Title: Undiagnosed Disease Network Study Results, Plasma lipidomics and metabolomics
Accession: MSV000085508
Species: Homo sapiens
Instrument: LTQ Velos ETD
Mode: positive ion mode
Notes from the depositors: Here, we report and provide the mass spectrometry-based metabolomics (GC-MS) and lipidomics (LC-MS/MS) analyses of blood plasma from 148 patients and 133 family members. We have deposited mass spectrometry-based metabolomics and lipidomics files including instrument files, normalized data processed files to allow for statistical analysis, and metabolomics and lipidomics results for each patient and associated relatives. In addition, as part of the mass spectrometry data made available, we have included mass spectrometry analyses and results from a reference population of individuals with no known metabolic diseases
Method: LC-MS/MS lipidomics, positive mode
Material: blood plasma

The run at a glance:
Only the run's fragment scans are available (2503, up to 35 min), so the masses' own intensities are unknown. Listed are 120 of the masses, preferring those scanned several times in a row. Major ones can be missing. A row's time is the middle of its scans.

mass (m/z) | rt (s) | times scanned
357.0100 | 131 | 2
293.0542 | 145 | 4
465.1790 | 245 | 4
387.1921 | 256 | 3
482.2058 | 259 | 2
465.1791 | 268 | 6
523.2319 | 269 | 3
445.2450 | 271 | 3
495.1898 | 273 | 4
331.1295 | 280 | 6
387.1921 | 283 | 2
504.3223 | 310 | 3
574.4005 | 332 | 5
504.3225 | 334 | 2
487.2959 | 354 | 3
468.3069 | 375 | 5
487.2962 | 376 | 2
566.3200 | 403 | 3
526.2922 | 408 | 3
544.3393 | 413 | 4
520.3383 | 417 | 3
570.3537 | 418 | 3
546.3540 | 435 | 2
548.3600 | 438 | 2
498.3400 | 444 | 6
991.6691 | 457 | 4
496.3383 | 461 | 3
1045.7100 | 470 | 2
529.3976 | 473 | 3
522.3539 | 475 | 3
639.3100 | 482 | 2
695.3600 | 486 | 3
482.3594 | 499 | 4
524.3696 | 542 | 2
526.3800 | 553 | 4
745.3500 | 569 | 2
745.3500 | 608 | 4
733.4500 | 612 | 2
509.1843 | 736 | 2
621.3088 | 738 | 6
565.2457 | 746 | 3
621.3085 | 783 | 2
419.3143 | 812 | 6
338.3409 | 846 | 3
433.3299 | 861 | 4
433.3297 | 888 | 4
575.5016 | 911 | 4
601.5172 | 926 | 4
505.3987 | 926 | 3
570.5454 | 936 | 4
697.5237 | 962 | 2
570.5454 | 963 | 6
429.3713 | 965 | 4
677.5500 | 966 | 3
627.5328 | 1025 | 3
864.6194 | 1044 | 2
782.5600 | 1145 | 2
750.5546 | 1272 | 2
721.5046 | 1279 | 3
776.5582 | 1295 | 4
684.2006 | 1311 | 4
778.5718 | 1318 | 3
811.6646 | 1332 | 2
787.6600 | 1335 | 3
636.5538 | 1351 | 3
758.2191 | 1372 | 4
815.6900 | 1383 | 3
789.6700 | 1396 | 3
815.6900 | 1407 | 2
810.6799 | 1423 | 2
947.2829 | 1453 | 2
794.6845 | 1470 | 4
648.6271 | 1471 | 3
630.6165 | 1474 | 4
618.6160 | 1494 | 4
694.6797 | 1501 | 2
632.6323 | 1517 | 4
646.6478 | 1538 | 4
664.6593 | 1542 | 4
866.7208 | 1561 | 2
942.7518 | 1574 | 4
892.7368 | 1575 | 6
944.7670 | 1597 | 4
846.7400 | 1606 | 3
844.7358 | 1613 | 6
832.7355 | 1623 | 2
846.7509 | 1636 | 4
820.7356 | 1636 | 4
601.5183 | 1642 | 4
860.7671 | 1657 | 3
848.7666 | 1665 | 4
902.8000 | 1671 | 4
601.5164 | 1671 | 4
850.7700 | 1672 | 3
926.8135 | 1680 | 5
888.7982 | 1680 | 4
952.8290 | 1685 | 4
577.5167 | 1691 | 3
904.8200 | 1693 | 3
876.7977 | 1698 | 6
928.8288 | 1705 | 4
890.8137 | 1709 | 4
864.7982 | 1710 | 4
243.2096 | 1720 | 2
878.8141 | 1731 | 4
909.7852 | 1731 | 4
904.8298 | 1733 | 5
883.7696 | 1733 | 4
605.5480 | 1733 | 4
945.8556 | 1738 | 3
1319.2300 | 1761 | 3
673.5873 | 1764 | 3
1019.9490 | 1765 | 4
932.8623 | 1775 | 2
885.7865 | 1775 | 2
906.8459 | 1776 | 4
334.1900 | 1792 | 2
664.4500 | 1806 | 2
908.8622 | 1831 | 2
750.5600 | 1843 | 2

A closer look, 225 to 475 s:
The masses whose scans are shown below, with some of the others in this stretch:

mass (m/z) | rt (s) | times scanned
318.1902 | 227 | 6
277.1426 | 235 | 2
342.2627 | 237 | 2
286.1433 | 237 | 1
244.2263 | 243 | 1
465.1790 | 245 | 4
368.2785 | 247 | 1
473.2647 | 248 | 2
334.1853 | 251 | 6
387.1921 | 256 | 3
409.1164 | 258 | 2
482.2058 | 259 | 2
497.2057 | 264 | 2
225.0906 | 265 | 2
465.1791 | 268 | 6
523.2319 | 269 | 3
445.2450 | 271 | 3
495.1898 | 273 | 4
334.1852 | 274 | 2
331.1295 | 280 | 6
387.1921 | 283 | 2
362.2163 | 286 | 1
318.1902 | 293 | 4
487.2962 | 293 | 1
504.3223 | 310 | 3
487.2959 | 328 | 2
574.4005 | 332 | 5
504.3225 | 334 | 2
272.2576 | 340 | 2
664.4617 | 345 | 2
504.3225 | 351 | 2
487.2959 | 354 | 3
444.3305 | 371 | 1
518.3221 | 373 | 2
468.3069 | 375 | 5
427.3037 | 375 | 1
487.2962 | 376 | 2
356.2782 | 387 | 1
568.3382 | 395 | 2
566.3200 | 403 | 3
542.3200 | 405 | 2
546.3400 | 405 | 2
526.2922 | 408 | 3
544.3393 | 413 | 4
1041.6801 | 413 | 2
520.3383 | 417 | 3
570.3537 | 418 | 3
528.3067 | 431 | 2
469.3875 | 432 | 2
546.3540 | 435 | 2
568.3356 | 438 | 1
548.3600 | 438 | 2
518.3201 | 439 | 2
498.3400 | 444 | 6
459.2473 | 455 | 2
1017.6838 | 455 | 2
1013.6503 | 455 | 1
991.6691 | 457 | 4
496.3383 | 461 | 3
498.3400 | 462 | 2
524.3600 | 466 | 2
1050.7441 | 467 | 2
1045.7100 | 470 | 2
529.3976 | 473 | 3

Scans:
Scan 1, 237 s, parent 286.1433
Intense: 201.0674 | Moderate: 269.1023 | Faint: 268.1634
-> Ion formula probably C17H20NO3+. A better scan would help confirm this. Some main peaks are unassigned, so the spectrum may be mixed.

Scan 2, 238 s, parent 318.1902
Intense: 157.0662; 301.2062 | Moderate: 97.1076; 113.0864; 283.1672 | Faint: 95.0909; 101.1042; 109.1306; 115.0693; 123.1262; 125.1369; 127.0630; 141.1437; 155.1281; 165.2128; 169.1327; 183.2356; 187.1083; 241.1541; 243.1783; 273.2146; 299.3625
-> The ion is C15H28NO6+. A better scan would help confirm this. Some main peaks are unassigned, so the spectrum may be mixed.

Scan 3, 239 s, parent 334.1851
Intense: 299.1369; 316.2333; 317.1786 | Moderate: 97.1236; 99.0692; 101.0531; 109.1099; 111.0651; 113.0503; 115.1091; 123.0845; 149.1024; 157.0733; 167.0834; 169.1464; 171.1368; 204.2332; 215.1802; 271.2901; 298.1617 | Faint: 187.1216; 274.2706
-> The ion is C15H28NO7+. A better scan would help confirm this.

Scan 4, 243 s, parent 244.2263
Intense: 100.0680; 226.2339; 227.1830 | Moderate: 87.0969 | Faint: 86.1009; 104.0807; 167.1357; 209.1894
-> Ion formula probably C14H30NO2+. A better scan would help confirm this. Some main peaks are unassigned, so the spectrum may be mixed.

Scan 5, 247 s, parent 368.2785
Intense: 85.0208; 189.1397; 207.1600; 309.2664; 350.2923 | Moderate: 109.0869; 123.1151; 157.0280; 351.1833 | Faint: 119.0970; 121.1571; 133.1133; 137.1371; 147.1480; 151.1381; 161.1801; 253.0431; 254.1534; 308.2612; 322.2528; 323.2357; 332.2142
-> Ion formula probably C21H38NO4+. A better scan would help confirm this.

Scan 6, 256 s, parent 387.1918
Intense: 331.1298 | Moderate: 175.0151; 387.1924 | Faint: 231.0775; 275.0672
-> Losses from the precursor: C4H8 to 331.1298. Tentative formulas, best first: C19H32O6P+ 0.57; C24H28NaO3+ 0.09. Assuming C19H32O6P+: peaks explained: 331.1298 C15H24O6P+, 275.0672 C11H16O6P+, 231.0775 C10H16O4P+, 175.0151 C6H8O4P+. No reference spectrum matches.

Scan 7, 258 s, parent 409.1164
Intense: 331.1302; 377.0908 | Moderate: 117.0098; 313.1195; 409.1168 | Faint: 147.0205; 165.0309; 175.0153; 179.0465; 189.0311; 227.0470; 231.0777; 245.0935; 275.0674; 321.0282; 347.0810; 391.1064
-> Likely metal adduct ion.

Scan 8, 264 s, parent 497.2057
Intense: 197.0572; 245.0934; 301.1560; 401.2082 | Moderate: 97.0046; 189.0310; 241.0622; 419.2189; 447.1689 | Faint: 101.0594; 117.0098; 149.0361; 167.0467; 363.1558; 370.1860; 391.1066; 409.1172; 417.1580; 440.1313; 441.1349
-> Ion formula probably C21H39O9P2+.
Peaks: 97.0046 = CH6O3P+; 149.0361 = C5H10O3P+; 167.0467 = C5H12O4P+; 189.0310 = C7H10O4P+; 197.0572 = C6H14O5P+; 241.0622 = C11H14O4P+; 245.0934 = C11H18O4P+; 301.1560 = C15H26O4P+; 401.2082 = C20H34O6P+ (CH5O3P lost); 447.1689 = C20H33O7P2+

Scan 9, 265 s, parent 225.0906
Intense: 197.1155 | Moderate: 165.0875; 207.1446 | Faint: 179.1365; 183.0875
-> The ion is C15H13O2+. A better scan would help confirm this. Some main peaks are unassigned, so the spectrum may be mixed.

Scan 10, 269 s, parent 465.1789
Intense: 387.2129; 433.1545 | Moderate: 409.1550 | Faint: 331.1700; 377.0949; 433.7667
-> Losses from the precursor: CH4O to 433.1545. Tentative formulas, best first: C21H29N4O6S+ 0.28. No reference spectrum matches.

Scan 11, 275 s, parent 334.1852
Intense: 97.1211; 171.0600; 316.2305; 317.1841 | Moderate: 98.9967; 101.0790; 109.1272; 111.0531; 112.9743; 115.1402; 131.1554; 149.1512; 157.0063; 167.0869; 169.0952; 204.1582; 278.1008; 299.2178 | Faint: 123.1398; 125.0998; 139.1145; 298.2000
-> The ion is C15H28NO7+. A better scan would help confirm this. Some main peaks are unassigned, so the spectrum may be mixed.

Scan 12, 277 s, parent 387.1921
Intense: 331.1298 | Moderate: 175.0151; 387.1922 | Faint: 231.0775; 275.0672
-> Losses from the precursor: C4H8 to 331.1298. Tentative formulas, best first: C19H32O6P+ 0.49. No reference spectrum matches.

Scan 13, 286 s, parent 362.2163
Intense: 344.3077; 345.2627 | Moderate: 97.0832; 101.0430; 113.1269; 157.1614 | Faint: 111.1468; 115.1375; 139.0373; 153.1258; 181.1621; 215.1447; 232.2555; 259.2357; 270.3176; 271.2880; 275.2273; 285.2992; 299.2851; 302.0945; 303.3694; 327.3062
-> The ion is C17H32NO7+. A better scan would help confirm this. Some main peaks are unassigned, so the spectrum may be mixed.

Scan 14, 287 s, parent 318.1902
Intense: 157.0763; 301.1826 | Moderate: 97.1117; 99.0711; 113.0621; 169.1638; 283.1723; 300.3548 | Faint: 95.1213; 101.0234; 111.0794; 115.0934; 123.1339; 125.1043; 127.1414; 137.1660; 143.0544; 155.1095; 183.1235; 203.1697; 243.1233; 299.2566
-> The ion is C15H28NO6+. A better scan would help confirm this. Some main peaks are unassigned, so the spectrum may be mixed.

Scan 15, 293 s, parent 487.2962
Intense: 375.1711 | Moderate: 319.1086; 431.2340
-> [M+H]+ of C29H43O4P; best candidate, uncertain: CC(C)(C)c1cc2c(c(C(C)(C)C)c1)OP(=O)(O)Oc1c(cc(C(C)(C)C)cc1C(C)(C)C)C2. Class: Organic phosphoric acids and derivatives.
Structure candidates for C29H43O4P [M+H]+, most likely first: 54% CC(C)(C)c1cc2c(c(C(C)(C)C)c1)OP(=O)(O)Oc1c(cc(C(C)(C)C)cc1C(C)(C)C)C2; 4% CC(C)(C)c1ccc2c(C(C)(C)C)c1Cc1c(C(C)(C)C)ccc(c1C(C)(C)C)OP(=O)(O)O2; 4% COP1(=O)Oc2c(cc(C(C)(C)C)cc2C(C)(C)C)-c2cc(C(C)(C)C)cc(C(C)(C)C)c2O1; 4% CC(C)(C)c1cc2c(c(C(C)(C)C)c1)Cc1c(cc(C(C)(C)C)cc1C(C)(C)C)OP(=O)(O)O2; 34% something else
Peaks: 319.1086 = C17H20O4P+; 375.1711 = C21H28O4P+; 431.2340 = C25H36O4P+ (C4H8 lost)

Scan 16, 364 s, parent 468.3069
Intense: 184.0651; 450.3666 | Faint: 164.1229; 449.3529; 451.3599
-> The ion is C22H47NO7P+. Class: Glycerophospholipids.

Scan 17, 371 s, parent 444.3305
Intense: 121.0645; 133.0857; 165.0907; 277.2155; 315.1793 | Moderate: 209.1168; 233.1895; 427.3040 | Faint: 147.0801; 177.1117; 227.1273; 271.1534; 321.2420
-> The ion is C24H46NO6+. Class: Benzene and substituted derivatives.
Peaks: 121.0645 = C8H9O+; 147.0801 = C10H11O+; 165.0907 = C10H13O2+; 209.1168 = C12H17O3+; 227.1273 = C12H19O4+; 233.1895 = C16H25O+; 271.1534 = C14H23O5+; 315.1793 = C16H27O6+; 427.3040 = C24H43O6+ (NH3 lost)

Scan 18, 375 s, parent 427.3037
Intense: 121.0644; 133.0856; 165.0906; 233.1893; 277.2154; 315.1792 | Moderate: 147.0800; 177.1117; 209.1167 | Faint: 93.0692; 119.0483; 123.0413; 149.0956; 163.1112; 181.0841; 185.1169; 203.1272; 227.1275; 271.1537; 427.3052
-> [M+H]+ of C24H42O6; best candidate, uncertain: CC(C)(C)CC(C)(C)c1ccc(OCCOCCOCCOCCOCCO)cc1. Class: Benzene and substituted derivatives.
Structure candidates for C24H42O6 [M+H]+, most likely first: 69% CC(C)(C)CC(C)(C)c1ccc(OCCOCCOCCOCCOCCO)cc1; 4% CCCCCC(C)(C)c1ccc(OCCOCCOCCOCCOCCO)cc1; 27% something else
Peaks: 121.0644 = C8H9O+; 147.0800 = C10H11O+; 149.0956 = C10H13O+; 165.0906 = C10H13O2+; 185.1169 = C10H17O3+; 209.1167 = C12H17O3+; 227.1275 = C12H19O4+; 233.1893 = C16H25O+; 271.1537 = C14H23O5+; 277.2154 = C18H29O2+; 315.1792 = C16H27O6+; 427.3052 = C24H43O6+ (precursor)

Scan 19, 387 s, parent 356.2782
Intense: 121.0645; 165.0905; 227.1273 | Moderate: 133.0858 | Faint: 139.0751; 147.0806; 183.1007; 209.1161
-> The ion is C20H38NO4+. Class: Benzene and substituted derivatives.
Peaks: 121.0645 = C8H9O+; 139.0751 = C8H11O2+; 165.0905 = C10H13O2+; 227.1273 = C12H19O4+

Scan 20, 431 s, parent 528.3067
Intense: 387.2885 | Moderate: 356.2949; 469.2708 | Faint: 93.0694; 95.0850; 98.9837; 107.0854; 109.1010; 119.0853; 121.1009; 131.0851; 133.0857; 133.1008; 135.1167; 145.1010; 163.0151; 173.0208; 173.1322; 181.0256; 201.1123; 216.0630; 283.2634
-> [M+H]+ of LPE 22:5, C27H46NO7P (rule-based lipid annotation).
Peaks: 93.0694 = C7H9+; 95.0850 = C7H11+; 107.0854 = C8H11+; 119.0853 = C9H11+; 121.1009 = C9H13+; 131.0851 = C10H11+; 133.1008 = C10H13+; 163.0151 = C5H8O4P+; 181.0256 = C5H10O5P+; 356.2949 = C24H38NO+; 387.2885 = C25H39O3+; 469.2708 = C25H42O6P+ (C2H5NO lost)

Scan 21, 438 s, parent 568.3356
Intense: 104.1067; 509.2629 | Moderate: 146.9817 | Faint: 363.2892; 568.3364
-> Likely formula C28H52NO7P ([M+Na]+, ion C28H52NNaO7P+). Class: Glycerophospholipids.
Peaks: 104.1067 = C5H14NO+; 146.9817 = C2H5NaO4P+; 363.2892 = C23H39O3+; 509.2629 = C25H43NaO7P+ (C3H9N lost); 568.3364 = C28H52NNaO7P+ (precursor)

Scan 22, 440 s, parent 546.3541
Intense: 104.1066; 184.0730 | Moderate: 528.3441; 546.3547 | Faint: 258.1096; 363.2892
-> Elutes with scan 21, and the two masses fit one molecule, C28H52NO7P, as [M+Na]+ there and [M+H]+ here. Fragments are those of a lysophosphatidylcholine. Mass fits LPC 20:3, C28H52NO7P, as [M+H]+.
Peaks: 104.1066 = C5H14NO+; 184.0730 = C5H15NO4P+; 528.3441 = C28H51NO6P+ (H2O lost); 546.3547 = C28H53NO7P+ (precursor)

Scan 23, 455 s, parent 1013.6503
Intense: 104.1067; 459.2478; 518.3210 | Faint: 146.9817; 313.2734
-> The ion is C48H100N2NaO14P2+. Class: Glycerophospholipids.
Peaks: 104.1067 = C5H14NO+

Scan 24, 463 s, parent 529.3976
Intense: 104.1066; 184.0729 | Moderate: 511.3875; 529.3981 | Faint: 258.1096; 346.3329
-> Formula only (level 4): ion C32H53N2O4+; adduct uncertain.
Peaks: 104.1066 = C5H14NO+; 511.3875 = C32H51N2O3+ (H2O lost); 529.3981 = C32H53N2O4+ (precursor)

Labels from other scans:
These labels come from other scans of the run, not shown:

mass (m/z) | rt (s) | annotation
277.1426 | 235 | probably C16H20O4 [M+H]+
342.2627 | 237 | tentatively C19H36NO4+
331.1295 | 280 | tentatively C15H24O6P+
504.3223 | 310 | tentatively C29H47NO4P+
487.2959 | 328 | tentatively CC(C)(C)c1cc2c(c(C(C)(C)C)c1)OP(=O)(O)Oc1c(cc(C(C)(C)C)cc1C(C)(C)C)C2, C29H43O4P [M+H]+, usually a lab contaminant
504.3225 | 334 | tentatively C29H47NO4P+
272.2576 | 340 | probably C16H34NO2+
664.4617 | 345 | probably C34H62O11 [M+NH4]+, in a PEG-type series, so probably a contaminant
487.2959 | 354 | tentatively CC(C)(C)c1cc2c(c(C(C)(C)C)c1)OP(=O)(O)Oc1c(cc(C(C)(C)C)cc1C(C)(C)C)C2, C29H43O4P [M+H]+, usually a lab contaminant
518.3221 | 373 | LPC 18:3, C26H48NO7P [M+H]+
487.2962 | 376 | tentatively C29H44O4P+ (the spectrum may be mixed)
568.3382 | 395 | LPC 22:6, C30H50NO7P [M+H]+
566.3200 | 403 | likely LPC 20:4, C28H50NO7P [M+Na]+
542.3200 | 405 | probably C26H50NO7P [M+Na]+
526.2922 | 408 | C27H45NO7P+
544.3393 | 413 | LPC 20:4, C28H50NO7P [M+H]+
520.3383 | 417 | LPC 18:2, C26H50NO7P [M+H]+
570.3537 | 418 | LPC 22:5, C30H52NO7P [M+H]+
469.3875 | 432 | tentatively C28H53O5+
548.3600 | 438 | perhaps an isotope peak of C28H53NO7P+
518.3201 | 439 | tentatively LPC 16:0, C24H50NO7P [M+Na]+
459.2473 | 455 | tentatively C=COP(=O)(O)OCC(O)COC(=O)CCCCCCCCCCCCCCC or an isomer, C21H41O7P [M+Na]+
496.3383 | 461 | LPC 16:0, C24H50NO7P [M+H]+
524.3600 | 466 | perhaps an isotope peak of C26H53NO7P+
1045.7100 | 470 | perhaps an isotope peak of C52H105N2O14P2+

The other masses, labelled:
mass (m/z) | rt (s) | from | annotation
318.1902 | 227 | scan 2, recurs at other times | probably C15H28NO6+ (the spectrum may be mixed) (perhaps background, or a peak's tail)
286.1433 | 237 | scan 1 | tentatively C17H20NO3+ (the spectrum may be mixed)
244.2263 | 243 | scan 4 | tentatively C14H30NO2+ (the spectrum may be mixed)
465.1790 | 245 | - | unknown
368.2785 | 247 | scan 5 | tentatively C21H38NO4+
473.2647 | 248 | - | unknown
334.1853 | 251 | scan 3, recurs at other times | probably C15H28NO7+ (perhaps background, or a peak's tail)
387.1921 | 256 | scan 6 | unknown
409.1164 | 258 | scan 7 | probably a metal adduct ion
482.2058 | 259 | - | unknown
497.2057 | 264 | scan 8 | tentatively C21H39O9P2+
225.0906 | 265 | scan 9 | probably C15H13O2+ (the spectrum may be mixed)
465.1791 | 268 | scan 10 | unknown
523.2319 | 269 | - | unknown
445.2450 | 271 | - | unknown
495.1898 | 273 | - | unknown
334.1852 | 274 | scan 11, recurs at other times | probably C15H28NO7+ (the spectrum may be mixed) (perhaps background, or a peak's tail)
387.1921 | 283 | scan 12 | unknown
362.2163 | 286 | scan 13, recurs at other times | probably C17H32NO7+ (the spectrum may be mixed) (perhaps background, or a peak's tail)
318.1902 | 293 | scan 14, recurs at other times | probably C15H28NO6+ (the spectrum may be mixed) (perhaps background, or a peak's tail)
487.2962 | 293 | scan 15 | tentatively CC(C)(C)c1cc2c(c(C(C)(C)C)c1)OP(=O)(O)Oc1c(cc(C(C)(C)C)cc1C(C)(C)C)C2, C29H43O4P [M+H]+, usually a lab contaminant
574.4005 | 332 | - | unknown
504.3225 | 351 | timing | probably [M+NH4]+ of the molecule that gives 487.2959 (C29H43O4P), usually a lab contaminant
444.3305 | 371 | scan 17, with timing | probably [M+NH4]+ of the molecule that gives 427.3037 (tentatively CC(C)(C)CC(C)(C)c1ccc(OCCOCCOCCOCCOCCO)cc1), usually a lab contaminant
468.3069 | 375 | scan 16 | C22H47NO7P+
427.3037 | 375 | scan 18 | tentatively CC(C)(C)CC(C)(C)c1ccc(OCCOCCOCCOCCOCCO)cc1, C24H42O6 [M+H]+, usually a lab contaminant
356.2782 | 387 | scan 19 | C20H38NO4+
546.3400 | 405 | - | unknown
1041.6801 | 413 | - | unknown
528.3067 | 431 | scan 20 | LPE 22:5, C27H46NO7P [M+H]+
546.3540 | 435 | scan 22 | LPC 20:3, C28H52NO7P [M+H]+
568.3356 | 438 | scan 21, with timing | probably [M+Na]+ of the molecule that gives 546.3540 (LPC 20:3)
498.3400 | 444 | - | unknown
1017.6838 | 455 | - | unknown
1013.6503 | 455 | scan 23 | C48H100N2NaO14P2+
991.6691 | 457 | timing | probably [2M+H]+ of the molecule that gives 496.3383 (LPC 16:0)
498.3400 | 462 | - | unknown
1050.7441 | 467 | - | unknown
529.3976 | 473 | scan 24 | C32H53N2O4+

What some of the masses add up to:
- At 354 s, 2 masses probably come from one molecule, tentatively CC(C)(C)c1cc2c(c(C(C)(C)C)c1)OP(=O)(O)Oc1c(cc(C(C)(C)C)cc1C(C)(C)C)C2 (C29H43O4P), usually a lab contaminant: 487.2959 [M+H]+ and 504.3225 [M+NH4]+.
- At 375 s, 2 masses probably come from one molecule, tentatively CC(C)(C)CC(C)(C)c1ccc(OCCOCCOCCOCCOCCO)cc1 (C24H42O6), usually a lab contaminant: 427.3037 [M+H]+ and 444.3305 [M+NH4]+.
- At 435 s, 2 masses probably come from one molecule, LPC 20:3 (C28H52NO7P): 546.3540 [M+H]+ and 568.3356 [M+Na]+.
- At 461 s, 2 masses probably come from one molecule, LPC 16:0 (C24H50NO7P): 496.3383 [M+H]+ and 991.6691 [2M+H]+.